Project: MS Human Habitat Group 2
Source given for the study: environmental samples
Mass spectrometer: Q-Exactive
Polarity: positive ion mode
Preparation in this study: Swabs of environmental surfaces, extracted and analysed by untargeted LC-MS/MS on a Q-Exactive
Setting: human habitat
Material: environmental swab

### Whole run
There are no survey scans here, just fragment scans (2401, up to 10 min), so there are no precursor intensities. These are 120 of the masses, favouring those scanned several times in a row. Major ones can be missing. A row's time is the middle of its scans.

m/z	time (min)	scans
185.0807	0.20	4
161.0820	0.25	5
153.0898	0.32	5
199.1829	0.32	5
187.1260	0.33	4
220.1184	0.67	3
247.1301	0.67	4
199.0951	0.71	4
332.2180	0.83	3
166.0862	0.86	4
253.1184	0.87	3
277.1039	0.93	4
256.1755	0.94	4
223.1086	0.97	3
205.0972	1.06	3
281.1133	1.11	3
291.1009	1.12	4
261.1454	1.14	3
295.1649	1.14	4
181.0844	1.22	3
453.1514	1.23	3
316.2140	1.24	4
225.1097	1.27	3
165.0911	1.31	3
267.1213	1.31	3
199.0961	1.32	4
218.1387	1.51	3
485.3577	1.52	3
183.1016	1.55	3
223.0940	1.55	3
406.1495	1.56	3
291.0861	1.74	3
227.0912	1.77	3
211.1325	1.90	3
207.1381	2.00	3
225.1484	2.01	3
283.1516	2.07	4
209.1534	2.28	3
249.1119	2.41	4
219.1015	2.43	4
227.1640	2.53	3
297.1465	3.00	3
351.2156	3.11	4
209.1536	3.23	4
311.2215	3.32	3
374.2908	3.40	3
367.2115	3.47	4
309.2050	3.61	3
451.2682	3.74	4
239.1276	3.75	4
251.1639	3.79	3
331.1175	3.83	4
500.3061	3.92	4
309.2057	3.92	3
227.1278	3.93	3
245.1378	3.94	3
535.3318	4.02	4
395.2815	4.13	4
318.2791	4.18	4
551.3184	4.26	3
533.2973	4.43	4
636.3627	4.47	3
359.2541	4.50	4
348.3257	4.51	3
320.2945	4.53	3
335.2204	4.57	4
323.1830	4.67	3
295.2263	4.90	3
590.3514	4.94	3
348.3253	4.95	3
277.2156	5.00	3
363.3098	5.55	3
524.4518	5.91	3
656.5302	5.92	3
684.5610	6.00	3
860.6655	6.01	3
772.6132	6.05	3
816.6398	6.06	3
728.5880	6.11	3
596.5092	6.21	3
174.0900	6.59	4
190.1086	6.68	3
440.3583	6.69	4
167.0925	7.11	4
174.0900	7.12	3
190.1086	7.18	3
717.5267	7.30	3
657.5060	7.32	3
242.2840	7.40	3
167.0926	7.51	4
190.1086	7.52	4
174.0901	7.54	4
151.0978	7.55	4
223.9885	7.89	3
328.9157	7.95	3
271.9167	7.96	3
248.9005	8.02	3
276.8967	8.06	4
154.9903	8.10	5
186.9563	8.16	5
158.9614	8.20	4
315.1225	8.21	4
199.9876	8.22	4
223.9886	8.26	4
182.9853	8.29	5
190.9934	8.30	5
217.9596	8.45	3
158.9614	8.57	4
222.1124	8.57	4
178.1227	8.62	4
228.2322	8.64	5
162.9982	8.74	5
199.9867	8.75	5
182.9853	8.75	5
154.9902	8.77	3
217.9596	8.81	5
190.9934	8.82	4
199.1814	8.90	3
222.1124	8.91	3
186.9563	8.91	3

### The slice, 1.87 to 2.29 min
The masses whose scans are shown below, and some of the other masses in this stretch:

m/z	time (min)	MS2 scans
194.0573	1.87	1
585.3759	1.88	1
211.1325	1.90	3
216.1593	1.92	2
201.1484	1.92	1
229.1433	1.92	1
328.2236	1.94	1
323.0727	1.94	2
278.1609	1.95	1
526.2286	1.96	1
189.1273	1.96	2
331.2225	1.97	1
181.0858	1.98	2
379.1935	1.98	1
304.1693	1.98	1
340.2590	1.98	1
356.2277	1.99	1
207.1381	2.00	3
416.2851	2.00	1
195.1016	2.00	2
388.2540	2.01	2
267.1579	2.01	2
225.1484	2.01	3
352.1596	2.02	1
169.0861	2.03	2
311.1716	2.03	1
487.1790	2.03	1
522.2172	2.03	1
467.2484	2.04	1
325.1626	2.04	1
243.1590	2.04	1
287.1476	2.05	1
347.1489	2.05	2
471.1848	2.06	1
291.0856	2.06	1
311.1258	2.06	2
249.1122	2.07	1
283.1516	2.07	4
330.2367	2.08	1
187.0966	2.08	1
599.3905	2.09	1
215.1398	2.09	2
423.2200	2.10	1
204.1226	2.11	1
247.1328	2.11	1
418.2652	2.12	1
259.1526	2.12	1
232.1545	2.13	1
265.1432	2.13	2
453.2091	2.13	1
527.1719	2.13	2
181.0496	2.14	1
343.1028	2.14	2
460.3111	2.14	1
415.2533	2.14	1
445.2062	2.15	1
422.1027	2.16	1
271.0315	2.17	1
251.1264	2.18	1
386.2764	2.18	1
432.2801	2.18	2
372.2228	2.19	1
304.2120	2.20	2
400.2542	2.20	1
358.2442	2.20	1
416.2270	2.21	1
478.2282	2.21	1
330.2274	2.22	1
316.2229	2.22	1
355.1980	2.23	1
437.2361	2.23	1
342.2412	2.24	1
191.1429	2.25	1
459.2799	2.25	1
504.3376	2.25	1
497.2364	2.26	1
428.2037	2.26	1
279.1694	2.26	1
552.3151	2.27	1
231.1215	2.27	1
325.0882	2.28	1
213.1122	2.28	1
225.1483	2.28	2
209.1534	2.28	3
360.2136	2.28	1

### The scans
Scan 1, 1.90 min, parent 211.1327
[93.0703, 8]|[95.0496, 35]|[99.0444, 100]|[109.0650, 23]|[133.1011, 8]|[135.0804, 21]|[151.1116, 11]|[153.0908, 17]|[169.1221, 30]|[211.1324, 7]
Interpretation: The ion is C12H19O3+. Possibly formed in the source.
Peak assignments:
93.0703: C7H9+
95.0496: C6H7O+
99.0444: C5H7O2+
109.0650: C7H9O+
133.1011: C10H13+ loss of C2H6O3
135.0804: C9H11O+ loss of C3H8O2
151.1116: C10H15O+ loss of C2H4O2
153.0908: C9H13O2+ loss of C3H6O
169.1221: C10H17O2+ loss of C2H2O
211.1324: C12H19O3+ precursor

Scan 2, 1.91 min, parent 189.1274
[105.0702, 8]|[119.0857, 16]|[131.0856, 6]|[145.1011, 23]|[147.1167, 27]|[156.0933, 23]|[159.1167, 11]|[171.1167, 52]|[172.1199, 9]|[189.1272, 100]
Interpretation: The ion is C13H17O+.
Peak assignments:
105.0702: C8H9+ loss of C5H8O
119.0857: C9H11+ loss of C4H6O
131.0856: C10H11+ loss of C3H6O
145.1011: C11H13+ loss of C2H4O
147.1167: C11H15+ loss of C2H2O
156.0933: C12H12+•
159.1167: C12H15+ loss of CH2O
171.1167: C13H15+ loss of H2O
189.1272: C13H17O+ precursor

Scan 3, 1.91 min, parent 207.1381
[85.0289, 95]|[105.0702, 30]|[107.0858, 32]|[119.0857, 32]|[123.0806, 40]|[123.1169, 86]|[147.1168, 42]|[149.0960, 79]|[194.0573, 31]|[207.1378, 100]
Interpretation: The ion is C13H19O2+.
Peak assignments:
85.0289: C4H5O2+
105.0702: C8H9+
107.0858: C8H11+
119.0857: C9H11+ loss of C4H8O2
123.0806: C8H11O+ loss of C5H8O
123.1169: C9H15+ loss of C4H4O2
147.1168: C11H15+ loss of C2H4O2
149.0960: C10H13O+ loss of C3H6O
207.1378: C13H19O2+ precursor

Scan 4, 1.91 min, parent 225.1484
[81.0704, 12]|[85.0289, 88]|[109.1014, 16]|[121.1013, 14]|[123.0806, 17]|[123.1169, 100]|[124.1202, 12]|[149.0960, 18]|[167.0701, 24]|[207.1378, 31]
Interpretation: The ion is C13H21O3+.
Peak assignments:
81.0704: C6H9+
85.0289: C4H5O2+
109.1014: C8H13+
121.1013: C9H13+
123.0806: C8H11O+
123.1169: C9H15+
149.0960: C10H13O+ loss of C3H8O2
167.0701: C9H11O3+ loss of C4H10
207.1378: C13H19O2+ loss of H2O

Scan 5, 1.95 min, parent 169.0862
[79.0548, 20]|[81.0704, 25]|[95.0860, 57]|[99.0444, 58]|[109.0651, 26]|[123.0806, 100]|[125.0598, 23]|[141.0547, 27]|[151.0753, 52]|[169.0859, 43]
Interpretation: The ion is C9H13O3+.
Peak assignments:
79.0548: C6H7+ loss of C3H6O3
81.0704: C6H9+ loss of C3H4O3
95.0860: C7H11+ loss of C2H2O3
99.0444: C5H7O2+ loss of C4H6O
109.0651: C7H9O+ loss of C2H4O2
123.0806: C8H11O+ loss of CH2O2
125.0598: C7H9O2+ loss of C2H4O
141.0547: C7H9O3+ loss of C2H4
151.0753: C9H11O2+ loss of H2O
169.0859: C9H13O3+ precursor

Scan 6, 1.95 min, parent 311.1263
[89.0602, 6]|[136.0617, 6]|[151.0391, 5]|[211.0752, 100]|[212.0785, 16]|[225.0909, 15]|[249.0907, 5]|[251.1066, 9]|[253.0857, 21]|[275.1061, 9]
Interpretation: Ion formula probably C19H19O4+. This spectrum alone may not be enough to confirm it.
Peak assignments:
151.0391: C8H7O3+
211.0752: C14H11O2+
225.0909: C15H13O2+ loss of C4H6O2
249.0907: C17H13O2+ loss of C2H6O2
251.1066: C17H15O2+ loss of C2H4O2
253.0857: C16H13O3+ loss of C3H6O
275.1061: C19H15O2+ loss of 2 H2O

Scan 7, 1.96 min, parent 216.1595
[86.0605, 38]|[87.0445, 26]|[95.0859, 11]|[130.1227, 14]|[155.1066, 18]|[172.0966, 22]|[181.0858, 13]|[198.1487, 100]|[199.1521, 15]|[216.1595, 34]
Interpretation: C11H22NO3+; most likely C11H21NO3 as [M+H]+. No structure assigned.
Peak assignments:
86.0605: C4H8NO+
87.0445: C4H7O2+
95.0859: C7H11+
130.1227: C7H16NO+ loss of C4H6O2
155.1066: C9H15O2+ loss of C2H7NO
172.0966: C8H14NO3+ loss of C3H8
198.1487: C11H20NO2+ loss of H2O
216.1595: C11H22NO3+ precursor

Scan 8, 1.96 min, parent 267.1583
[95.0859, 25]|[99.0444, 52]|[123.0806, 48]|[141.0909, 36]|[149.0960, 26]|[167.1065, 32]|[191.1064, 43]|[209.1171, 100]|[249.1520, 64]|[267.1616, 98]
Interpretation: Low-mass fragments fit 123.0806 C8H11O+, 99.0444 C5H7O2+, 95.0859 C7H11+. No formula scored well. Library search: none.

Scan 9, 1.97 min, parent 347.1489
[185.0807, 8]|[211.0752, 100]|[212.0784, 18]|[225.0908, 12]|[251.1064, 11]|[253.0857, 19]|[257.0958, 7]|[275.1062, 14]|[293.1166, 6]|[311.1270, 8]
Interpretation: [M+H]+ of C19H22O6; a weak lead is Oc1ccc2cc1-c1cc(ccc1O)CC(O)C(O)CC(O)C(O)C2 or something close to it.
Peak assignments:
185.0807: C9H13O4+
211.0752: C14H11O2+
225.0908: C15H13O2+
251.1064: C17H15O2+
253.0857: C16H13O3+
257.0958: C19H13O+
275.1062: C19H15O2+
293.1166: C19H17O3+ loss of 3 H2O
311.1270: C19H19O4+ loss of 2 H2O
Ranked candidates for C19H22O6 [M+H]+:
Oc1ccc2cc1-c1cc(ccc1O)CC(O)C(O)CC(O)C(O)C2: 0.35
Oc1ccc2cc1-c1cc(ccc1O)CC(O)C(O)C(O)CC(O)C2: 0.11
none of these: 0.54

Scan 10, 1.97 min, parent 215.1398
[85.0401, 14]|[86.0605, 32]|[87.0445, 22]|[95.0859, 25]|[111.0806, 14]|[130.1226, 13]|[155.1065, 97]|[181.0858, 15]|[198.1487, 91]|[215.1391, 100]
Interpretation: [M+H]+ of C10H18N2O3; best candidate, uncertain: Dethiobiotin, CC1NC(=O)NC1CCCCCC(=O)O.
Peak assignments:
85.0401: C3H5N2O+
86.0605: C4H8NO+
87.0445: C4H7O2+
95.0859: C7H11+
111.0806: C7H11O+
130.1226: C7H16NO+ loss of C3H3NO2
155.1065: C9H15O2+ loss of CH4N2O
215.1391: C10H19N2O3+ precursor
Ranked candidates for C10H18N2O3 [M+H]+:
Dethiobiotin, CC1NC(=O)NC1CCCCCC(=O)O: 0.61
none of these: 0.39

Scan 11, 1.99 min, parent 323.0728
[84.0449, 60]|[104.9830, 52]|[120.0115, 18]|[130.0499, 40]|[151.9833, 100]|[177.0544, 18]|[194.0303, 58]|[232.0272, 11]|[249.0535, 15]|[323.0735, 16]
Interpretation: Likely gamma-glutamyl-S-allylmercaptocysteine, C=CCSSCC(NC(=O)CCC(N)C(=O)O)C(=O)O (C11H18N2O5S2, [M+H]+). Likely class: Carboxylic acids and derivatives.
Peak assignments:
84.0449: C4H6NO+
104.9830: C3H5S2+
120.0115: C3H6NO2S+
130.0499: C5H8NO3+
151.9833: C3H6NO2S2+
177.0544: C10H9O3+
194.0303: C6H12NO2S2+
232.0272: C8H10NO5S+ loss of C3H9NS
249.0535: C8H13N2O5S+ loss of C3H6S
323.0735: C11H19N2O5S2+ precursor
Ranked candidates for C11H18N2O5S2 [M+H]+:
gamma-glutamyl-S-allylmercaptocysteine, C=CCSSCC(NC(=O)CCC(N)C(=O)O)C(=O)O: 0.72
none of these: 0.28

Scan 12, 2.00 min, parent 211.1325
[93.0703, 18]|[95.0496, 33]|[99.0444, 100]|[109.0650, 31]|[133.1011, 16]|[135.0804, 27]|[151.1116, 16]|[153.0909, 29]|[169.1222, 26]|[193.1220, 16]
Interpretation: The ion is C12H19O3+. Possibly formed in the source.
Peak assignments:
93.0703: C7H9+
95.0496: C6H7O+
99.0444: C5H7O2+
109.0650: C7H9O+
133.1011: C10H13+ loss of C2H6O3
135.0804: C9H11O+ loss of C3H8O2
151.1116: C10H15O+ loss of C2H4O2
153.0909: C9H13O2+ loss of C3H6O
169.1222: C10H17O2+ loss of C2H2O
193.1220: C12H17O2+ loss of H2O

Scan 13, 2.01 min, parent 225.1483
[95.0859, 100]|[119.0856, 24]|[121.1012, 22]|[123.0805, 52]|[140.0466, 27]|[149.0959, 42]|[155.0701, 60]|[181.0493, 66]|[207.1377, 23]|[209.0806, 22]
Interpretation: C13H21O3+; most likely C13H20O3 as [M+H]+. No structure assigned.
Peak assignments:
95.0859: C7H11+
119.0856: C9H11+
121.1012: C9H13+
123.0805: C8H11O+
140.0466: C7H8O3+•
149.0959: C10H13O+ loss of C3H8O2
155.0701: C8H11O3+ loss of C5H10
207.1377: C13H19O2+ loss of H2O

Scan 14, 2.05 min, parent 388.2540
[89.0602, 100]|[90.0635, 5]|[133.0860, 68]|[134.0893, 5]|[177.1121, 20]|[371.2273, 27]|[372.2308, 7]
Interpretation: Best structure, with high confidence: Octaethylene glycol, OCCOCCOCCOCCOCCOCCOCCOCCO (C16H34O9, [M+NH4]+). Likely class: Organooxygen compounds.
Peak assignments:
89.0602: C4H9O2+
133.0860: C6H13O3+
177.1121: C8H17O4+
371.2273: C16H35O9+ loss of NH3
Ranked candidates for C16H34O9 [M+NH4]+:
Octaethylene glycol, OCCOCCOCCOCCOCCOCCOCCOCCO: 0.90
none of these: 0.10

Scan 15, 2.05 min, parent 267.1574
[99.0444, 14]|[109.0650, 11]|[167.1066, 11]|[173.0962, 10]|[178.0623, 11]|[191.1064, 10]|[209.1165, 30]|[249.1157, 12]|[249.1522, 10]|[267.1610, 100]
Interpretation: Low-mass fragments fit 109.0650 C7H9O+, 99.0444 C5H7O2+. No formula scored well. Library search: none.

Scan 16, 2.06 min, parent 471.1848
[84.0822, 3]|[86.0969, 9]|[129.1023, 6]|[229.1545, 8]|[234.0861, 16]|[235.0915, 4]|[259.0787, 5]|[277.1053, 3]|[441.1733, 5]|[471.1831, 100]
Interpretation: Low-mass fragments fit 129.1023 C6H13N2O+, 86.0969 C5H12N+. Often a marker: 86.0969 (leucine or isoleucine immonium); isomers are possible. No formula scored well. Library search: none.

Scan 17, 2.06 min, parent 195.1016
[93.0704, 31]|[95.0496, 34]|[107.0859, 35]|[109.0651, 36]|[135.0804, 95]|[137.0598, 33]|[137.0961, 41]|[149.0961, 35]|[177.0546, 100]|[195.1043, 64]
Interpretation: Neutral losses: CH2O2 to 149.0961, C2H4O2 to 135.0804. Low-mass fragments fit 109.0651 C7H9O+, 107.0859 C8H11+, 95.0496 C6H7O+, 93.0704 C7H9+. No formula scored well. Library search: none.

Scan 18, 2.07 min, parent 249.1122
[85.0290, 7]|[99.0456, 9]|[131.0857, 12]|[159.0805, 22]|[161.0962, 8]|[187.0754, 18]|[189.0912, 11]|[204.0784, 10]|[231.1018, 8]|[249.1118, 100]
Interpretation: The ion is best explained as C14H17O4+.
Peak assignments:
85.0290: C4H5O2+
131.0857: C10H11+
159.0805: C11H11O+ loss of C3H6O3
161.0962: C11H13O+ loss of C3H4O3
187.0754: C12H11O2+ loss of C2H6O2
189.0912: C12H13O2+ loss of C2H4O2
204.0784: C12H12O3+•
231.1018: C14H15O3+ loss of H2O
249.1118: C14H17O4+ precursor

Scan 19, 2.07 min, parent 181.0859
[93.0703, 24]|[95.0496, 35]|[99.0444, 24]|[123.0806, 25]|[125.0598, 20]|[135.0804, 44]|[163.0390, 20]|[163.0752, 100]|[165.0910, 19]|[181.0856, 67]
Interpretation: The ion is C10H13O3+.
Peak assignments:
93.0703: C7H9+ loss of C3H4O3
95.0496: C6H7O+ loss of C4H6O2
99.0444: C5H7O2+ loss of C5H6O
123.0806: C8H11O+ loss of C2H2O2
125.0598: C7H9O2+ loss of C3H4O
135.0804: C9H11O+ loss of CH2O2
163.0752: C10H11O2+ loss of H2O
181.0856: C10H13O3+ precursor

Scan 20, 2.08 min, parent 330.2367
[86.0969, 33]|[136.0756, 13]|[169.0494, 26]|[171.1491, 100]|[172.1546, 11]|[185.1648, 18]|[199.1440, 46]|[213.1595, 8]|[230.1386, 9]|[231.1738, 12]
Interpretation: C16H32N3O4+; most likely C16H31N3O4 as [M+H]+. No structure assigned.
Peak assignments:
86.0969: C5H12N+
136.0756: C8H10NO+
169.0494: C8H9O4+
171.1491: C9H19N2O+
185.1648: C10H21N2O+
199.1440: C10H19N2O2+
213.1595: C11H21N2O2+
230.1386: C11H20NO4+
231.1738: C14H21N3+•

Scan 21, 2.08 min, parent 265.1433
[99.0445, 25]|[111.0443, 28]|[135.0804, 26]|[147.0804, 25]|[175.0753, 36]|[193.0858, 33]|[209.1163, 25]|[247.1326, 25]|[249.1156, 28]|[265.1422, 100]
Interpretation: The ion is C15H21O4+.
Peak assignments:
99.0445: C5H7O2+
111.0443: C6H7O2+
135.0804: C9H11O+
147.0804: C10H11O+
175.0753: C11H11O2+ loss of C4H10O2
193.0858: C11H13O3+ loss of C4H8O
247.1326: C15H19O3+ loss of H2O
265.1422: C15H21O4+ precursor

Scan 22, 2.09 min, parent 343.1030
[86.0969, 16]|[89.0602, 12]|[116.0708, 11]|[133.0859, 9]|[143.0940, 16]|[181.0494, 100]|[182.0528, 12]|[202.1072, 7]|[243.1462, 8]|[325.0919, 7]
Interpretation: Formula candidates: C16H15N4O5+ 0.53. The first would be C16H14N4O5 as [M+H]+. If C16H15N4O5+: fragments: 325.0919 C16H13N4O4+, 181.0494 C9H9O4+, 89.0602 C4H9O2+. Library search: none.

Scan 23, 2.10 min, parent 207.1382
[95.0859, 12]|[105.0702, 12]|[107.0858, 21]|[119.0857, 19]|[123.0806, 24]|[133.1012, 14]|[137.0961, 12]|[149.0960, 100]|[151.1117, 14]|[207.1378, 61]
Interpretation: Appears at about the same time as scan 13, and together they fit one molecule, C13H20O3, as [M+H]+ there and [M+H-H2O]+ here. The ion is then C13H19O2+.
Peak assignments:
95.0859: C7H11+
105.0702: C8H9+
107.0858: C8H11+
119.0857: C9H11+ loss of C4H8O2
123.0806: C8H11O+ loss of C5H8O
133.1012: C10H13+ loss of C3H6O2
137.0961: C9H13O+ loss of C4H6O
149.0960: C10H13O+ loss of C3H6O
151.1117: C10H15O+ loss of C3H4O
207.1378: C13H19O2+ precursor

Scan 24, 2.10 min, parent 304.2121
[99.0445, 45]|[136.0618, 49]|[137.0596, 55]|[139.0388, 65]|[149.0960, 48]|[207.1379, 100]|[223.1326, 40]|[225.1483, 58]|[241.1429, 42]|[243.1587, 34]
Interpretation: C15H30NO5+; most likely C15H30NO5 as [M]+. No structure assigned. A better scan would help confirm this.
Peak assignments:
99.0445: C5H7O2+
137.0596: C8H9O2+
139.0388: C7H7O3+
149.0960: C10H13O+
207.1379: C13H19O2+
223.1326: C13H19O3+
225.1483: C13H21O3+
241.1429: C13H21O4+
243.1587: C13H23O4+ loss of C2H7NO
Ranked candidates for C15H30NO5 [M]+:
C[N+](C)(CCO)CCOC(=O)CCCCCCCC(=O)O (in silico): 0.11
none of these: 0.89

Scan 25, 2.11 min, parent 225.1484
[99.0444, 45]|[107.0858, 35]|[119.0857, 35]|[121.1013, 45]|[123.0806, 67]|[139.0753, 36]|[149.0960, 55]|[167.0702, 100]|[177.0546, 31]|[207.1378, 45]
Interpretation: The ion is C13H21O3+.
Peak assignments:
99.0444: C5H7O2+
107.0858: C8H11+
119.0857: C9H11+
121.1013: C9H13+
123.0806: C8H11O+
139.0753: C8H11O2+ loss of C5H10O
149.0960: C10H13O+ loss of C3H8O2
167.0702: C9H11O3+ loss of C4H10
207.1378: C13H19O2+ loss of H2O

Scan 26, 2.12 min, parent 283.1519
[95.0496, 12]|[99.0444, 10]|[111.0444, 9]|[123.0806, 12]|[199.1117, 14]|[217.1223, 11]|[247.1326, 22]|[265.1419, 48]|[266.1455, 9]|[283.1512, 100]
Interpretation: C13H24NaO5+; most likely C13H24O5 as [M+Na]+. No structure assigned. A better scan would help confirm this.
Peak assignments:
95.0496: C6H7O+
99.0444: C5H7O2+
111.0444: C6H7O2+
123.0806: C8H11O+
265.1419: C13H22NaO4+ loss of H2O
283.1512: C13H24NaO5+ precursor

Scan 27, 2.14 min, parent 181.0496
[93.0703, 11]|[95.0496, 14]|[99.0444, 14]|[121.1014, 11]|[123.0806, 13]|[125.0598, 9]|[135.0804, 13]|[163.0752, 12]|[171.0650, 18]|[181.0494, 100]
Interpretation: The ion is C9H9O4+. Possibly formed in the source.

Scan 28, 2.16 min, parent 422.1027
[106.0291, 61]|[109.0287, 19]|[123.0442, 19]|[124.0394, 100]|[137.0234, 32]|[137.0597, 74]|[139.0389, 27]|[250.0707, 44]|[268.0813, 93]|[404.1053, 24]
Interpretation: Low-mass fragments fit 124.0394 C6H6NO2+, 123.0442 C7H7O2+, 109.0287 C6H5O2+. Formula candidates: C23H17FNO6+ 0.39. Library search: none.

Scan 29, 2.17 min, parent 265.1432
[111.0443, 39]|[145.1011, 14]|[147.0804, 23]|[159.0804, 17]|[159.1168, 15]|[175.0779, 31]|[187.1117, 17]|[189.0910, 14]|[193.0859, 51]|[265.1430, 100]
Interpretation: The ion is C15H21O4+.
Peak assignments:
111.0443: C6H7O2+
145.1011: C11H13+
147.0804: C10H11O+
159.0804: C11H11O+
159.1168: C12H15+
187.1117: C13H15O+ loss of C2H6O3
189.0910: C12H13O2+ loss of C3H8O2
193.0859: C11H13O3+ loss of C4H8O
265.1430: C15H21O4+ precursor

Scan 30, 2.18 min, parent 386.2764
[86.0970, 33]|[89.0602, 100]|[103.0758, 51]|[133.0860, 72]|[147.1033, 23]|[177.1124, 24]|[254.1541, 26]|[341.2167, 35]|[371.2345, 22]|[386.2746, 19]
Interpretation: Ion formula probably C17H40NO8+. Likely class: Organooxygen compounds.
Peak assignments:
89.0602: C4H9O2+
103.0758: C5H11O2+
133.0860: C6H13O3+
177.1124: C8H17O4+
341.2167: C15H33O8+ loss of C2H7N
386.2746: C17H40NO8+ precursor

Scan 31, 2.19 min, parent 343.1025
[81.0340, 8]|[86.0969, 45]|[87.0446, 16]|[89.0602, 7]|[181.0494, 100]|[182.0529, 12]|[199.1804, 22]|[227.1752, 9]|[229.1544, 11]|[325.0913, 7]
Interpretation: Neutral losses: C6H10O5 to 181.0494. Low-mass fragments fit 89.0602 C4H9O2+, 87.0446 C4H7O2+, 86.0969 C5H12N+, 81.0340 C5H5O+. Often a marker: 86.0969 (leucine or isoleucine immonium); isomers are possible. No formula scored well. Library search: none.

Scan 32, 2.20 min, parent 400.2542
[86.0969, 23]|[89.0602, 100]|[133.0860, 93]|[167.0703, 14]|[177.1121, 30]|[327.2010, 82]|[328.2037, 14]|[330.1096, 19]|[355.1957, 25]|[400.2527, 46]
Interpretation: Ion formula probably C17H38NO9+. A better scan would help confirm this.
Peak assignments:
89.0602: C4H9O2+
133.0860: C6H13O3+
167.0703: C9H11O3+
177.1121: C8H17O4+
327.2010: C14H31O8+ loss of C3H7NO
355.1957: C15H31O9+ loss of C2H7N
400.2527: C17H38NO9+ precursor

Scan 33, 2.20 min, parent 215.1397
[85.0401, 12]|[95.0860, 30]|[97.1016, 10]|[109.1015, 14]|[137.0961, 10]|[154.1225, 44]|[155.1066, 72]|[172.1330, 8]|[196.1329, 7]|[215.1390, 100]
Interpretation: Ion formula probably C10H19N2O3+.
Peak assignments:
85.0401: C3H5N2O+
95.0860: C7H11+
97.1016: C7H13+
109.1015: C8H13+
137.0961: C9H13O+ loss of CH6N2O2
154.1225: C9H16NO+ loss of CH3NO2
155.1066: C9H15O2+ loss of CH4N2O
172.1330: C9H18NO2+ loss of HNCO
215.1390: C10H19N2O3+ precursor

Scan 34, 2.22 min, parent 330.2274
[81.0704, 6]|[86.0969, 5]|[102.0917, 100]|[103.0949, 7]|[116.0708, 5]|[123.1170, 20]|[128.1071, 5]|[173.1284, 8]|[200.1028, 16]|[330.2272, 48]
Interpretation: C17H32NO5+; most likely C17H31NO5 as [M+H]+. No structure assigned. Likely class: Fatty Acyls.
Peak assignments:
81.0704: C6H9+
86.0969: C5H12N+
102.0917: C5H12NO+
116.0708: C5H10NO2+
123.1170: C9H15+
128.1071: C7H14NO+
330.2272: C17H32NO5+ precursor
Ranked candidates for C17H31NO5 [M+H]+:
CCOC(=O)CCC(=O)OC1CC(C)(C)N(CCO)C(C)(C)C1 (in silico): 0.20
CCOC(=O)CCC(=O)OC(C)N1C(C)(C)CC(O)CC1(C)C: 0.03
none of these: 0.77

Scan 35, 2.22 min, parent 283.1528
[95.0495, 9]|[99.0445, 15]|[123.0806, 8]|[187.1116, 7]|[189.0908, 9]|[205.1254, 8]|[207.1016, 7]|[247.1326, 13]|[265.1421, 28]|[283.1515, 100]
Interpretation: Neutral losses: H2O to 265.1421, 2 H2O to 247.1326. Low-mass fragments fit 123.0806 C8H11O+, 99.0445 C5H7O2+, 95.0495 C6H7O+. No formula scored well. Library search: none.

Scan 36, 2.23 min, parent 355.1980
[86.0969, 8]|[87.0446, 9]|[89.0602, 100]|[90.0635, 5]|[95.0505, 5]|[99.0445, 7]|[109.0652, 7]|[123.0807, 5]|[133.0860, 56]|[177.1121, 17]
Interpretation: Ion formula probably C15H31O9+. This ion alone may not settle the call.
Peak assignments:
87.0446: C4H7O2+
89.0602: C4H9O2+
99.0445: C5H7O2+
109.0652: C7H9O+
123.0807: C8H11O+
133.0860: C6H13O3+
177.1121: C8H17O4+

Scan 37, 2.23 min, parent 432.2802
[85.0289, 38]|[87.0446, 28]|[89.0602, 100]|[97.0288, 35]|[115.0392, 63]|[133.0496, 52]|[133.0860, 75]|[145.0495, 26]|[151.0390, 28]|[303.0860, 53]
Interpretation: Ion formula probably C18H42NO10+.
Peak assignments:
85.0289: C4H5O2+
87.0446: C4H7O2+
89.0602: C4H9O2+
97.0288: C5H5O2+
115.0392: C5H7O3+
133.0496: C5H9O4+
133.0860: C6H13O3+
145.0495: C6H9O4+
151.0390: C8H7O3+

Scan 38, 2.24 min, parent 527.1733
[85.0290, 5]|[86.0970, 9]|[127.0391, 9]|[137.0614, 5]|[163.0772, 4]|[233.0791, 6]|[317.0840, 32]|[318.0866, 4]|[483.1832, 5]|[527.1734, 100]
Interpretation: Neutral losses: CO2 to 483.1832. Low-mass fragments fit 127.0391 C6H7O3+, 86.0970 C5H12N+, 85.0290 C4H5O2+. No formula scored well. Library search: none.

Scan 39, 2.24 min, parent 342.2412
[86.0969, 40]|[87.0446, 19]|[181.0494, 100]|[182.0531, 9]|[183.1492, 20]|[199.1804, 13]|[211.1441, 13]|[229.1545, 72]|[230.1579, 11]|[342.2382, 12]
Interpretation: C17H32N3O4+; most likely C17H31N3O4 as [M+H]+. No structure assigned.
Peak assignments:
86.0969: C5H12N+
87.0446: C4H7O2+
181.0494: C9H9O4+
183.1492: C10H19N2O+
199.1804: C11H23N2O+
211.1441: C11H19N2O2+
229.1545: C11H21N2O3+
342.2382: C17H32N3O4+ precursor

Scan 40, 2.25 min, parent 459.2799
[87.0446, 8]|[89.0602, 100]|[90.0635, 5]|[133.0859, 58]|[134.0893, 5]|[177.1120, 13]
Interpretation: C20H42O11, [M+H]+: decaethylene glycol or an isomer (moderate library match). OCCOCCOCCOCCOCCOCCOCCOCCOCCOCCO. (Organic oxygen compounds > Organooxygen compounds).
Peak assignments:
87.0446: C4H7O2+
89.0602: C4H9O2+
133.0859: C6H13O3+
177.1120: C8H17O4+

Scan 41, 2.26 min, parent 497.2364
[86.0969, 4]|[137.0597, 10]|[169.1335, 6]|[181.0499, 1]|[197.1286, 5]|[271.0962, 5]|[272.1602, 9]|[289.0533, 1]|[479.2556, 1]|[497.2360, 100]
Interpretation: Elutes with scan 40, and together they fit one molecule, C20H42O11, as [M+H]+ there and [M+K]+ here. Going by this scan only: Low-mass fragments fit 86.0969 C5H12N+. No formula scored well. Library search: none.

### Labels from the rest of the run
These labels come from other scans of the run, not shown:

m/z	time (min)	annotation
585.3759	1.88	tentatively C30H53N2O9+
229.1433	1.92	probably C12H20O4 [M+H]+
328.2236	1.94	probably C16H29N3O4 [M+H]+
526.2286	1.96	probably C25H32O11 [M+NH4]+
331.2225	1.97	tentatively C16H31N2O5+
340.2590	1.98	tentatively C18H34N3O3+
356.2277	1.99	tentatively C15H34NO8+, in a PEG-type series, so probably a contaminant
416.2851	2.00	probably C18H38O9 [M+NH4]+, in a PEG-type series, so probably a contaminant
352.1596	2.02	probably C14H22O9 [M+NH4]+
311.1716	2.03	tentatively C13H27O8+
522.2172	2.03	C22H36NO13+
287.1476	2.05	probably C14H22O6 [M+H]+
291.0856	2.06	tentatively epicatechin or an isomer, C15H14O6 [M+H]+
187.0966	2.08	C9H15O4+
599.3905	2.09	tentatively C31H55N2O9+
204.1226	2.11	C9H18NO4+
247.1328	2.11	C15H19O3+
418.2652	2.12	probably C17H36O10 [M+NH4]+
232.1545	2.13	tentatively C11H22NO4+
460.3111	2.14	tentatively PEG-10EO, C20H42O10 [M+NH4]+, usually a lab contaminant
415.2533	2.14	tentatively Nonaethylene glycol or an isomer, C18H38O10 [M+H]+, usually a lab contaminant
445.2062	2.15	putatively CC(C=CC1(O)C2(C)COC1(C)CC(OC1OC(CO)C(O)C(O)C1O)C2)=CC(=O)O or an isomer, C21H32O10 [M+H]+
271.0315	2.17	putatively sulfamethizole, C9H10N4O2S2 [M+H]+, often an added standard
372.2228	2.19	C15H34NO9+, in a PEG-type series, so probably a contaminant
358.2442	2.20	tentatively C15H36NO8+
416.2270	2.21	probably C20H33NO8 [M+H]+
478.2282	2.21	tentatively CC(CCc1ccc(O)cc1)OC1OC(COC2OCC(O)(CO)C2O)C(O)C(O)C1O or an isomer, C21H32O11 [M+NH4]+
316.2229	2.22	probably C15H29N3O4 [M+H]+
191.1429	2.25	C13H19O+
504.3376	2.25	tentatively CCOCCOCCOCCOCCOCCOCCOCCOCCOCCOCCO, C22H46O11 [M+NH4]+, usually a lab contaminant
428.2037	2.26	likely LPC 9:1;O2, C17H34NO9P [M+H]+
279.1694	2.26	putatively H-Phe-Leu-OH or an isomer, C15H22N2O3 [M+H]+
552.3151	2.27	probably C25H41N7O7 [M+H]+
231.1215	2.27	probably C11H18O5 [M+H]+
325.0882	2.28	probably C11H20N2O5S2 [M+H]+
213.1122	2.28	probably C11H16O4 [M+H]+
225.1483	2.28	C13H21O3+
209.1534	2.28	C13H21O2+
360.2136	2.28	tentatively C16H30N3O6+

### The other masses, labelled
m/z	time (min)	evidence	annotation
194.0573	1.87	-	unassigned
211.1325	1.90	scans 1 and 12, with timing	probably [M+H-H2O]+ of the molecule that gives 229.1433 (C12H20O4)
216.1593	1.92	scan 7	probably C11H21NO3 [M+H]+
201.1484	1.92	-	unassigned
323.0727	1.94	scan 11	likely gamma-glutamyl-S-allylmercaptocysteine, C11H18N2O5S2 [M+H]+
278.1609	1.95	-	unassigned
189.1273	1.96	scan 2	C13H17O+
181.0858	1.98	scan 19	C10H13O3+
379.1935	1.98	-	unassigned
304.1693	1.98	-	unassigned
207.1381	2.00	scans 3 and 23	C13H19O2+
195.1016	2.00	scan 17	unassigned
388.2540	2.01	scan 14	Octaethylene glycol, C16H34O9 [M+NH4]+, usually a lab contaminant
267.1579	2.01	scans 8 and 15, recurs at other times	unassigned (perhaps background, or a peak's tail)
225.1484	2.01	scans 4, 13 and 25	probably C13H20O3 [M+H]+
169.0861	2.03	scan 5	C9H13O3+
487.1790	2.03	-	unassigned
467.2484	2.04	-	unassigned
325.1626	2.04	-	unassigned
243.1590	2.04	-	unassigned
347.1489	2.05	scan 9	tentatively Oc1ccc2cc1-c1cc(ccc1O)CC(O)C(O)CC(O)C(O)C2 or an isomer, C19H22O6 [M+H]+
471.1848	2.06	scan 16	unassigned
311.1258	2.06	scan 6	tentatively C19H19O4+
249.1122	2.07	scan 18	C14H17O4+
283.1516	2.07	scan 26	probably C13H24O5 [M+Na]+
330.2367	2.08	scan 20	probably C16H31N3O4 [M+H]+
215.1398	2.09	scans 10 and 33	tentatively Dethiobiotin, C10H18N2O3 [M+H]+
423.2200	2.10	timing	probably [M+Na]+ of the molecule that gives 418.2652 (C17H36O10)
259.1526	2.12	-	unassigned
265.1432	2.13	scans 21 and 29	C15H21O4+
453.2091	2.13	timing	probably [M+K]+ of the molecule that gives 415.2533 (tentatively Nonaethylene glycol or an isomer), usually a lab contaminant
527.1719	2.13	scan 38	unassigned
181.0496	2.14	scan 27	probably C9H9O4+
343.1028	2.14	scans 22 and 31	unassigned
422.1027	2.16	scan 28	unassigned
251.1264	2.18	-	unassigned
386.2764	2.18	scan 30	tentatively C17H40NO8+
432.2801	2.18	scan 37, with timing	probably [M+NH4]+ of the molecule that gives 415.2533 (tentatively Nonaethylene glycol or an isomer), usually a lab contaminant
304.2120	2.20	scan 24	probably C15H30NO5 [M]+
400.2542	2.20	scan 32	tentatively C17H38NO9+, in a PEG-type series, so probably a contaminant
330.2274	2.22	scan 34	probably C17H31NO5 [M+H]+
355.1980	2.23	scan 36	tentatively C15H31O9+
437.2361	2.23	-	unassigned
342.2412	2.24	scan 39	probably C17H31N3O4 [M+H]+
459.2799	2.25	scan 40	tentatively decaethylene glycol or an isomer, C20H42O11 [M+H]+, usually a lab contaminant
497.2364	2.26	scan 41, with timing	probably [M+K]+ of the molecule that gives 459.2799 (tentatively decaethylene glycol or an isomer), usually a lab contaminant

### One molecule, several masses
- At 1.92 min, 2 masses probably come from one molecule, C12H20O4: 229.1433 [M+H]+ and 211.1325 [M+H-H2O]+.
- At 2.12 min, 2 masses probably come from one molecule, C17H36O10: 418.2652 [M+NH4]+ and 423.2200 [M+Na]+.
- At 2.14 min, 3 masses probably come from one molecule, tentatively Nonaethylene glycol or an isomer (C18H38O10), usually a lab contaminant: 415.2533 [M+H]+, 432.2801 [M+NH4]+ and 453.2091 [M+K]+.
- At 2.25 min, 2 masses probably come from one molecule, tentatively decaethylene glycol or an isomer (C20H42O11), usually a lab contaminant: 459.2799 [M+H]+ and 497.2364 [M+K]+.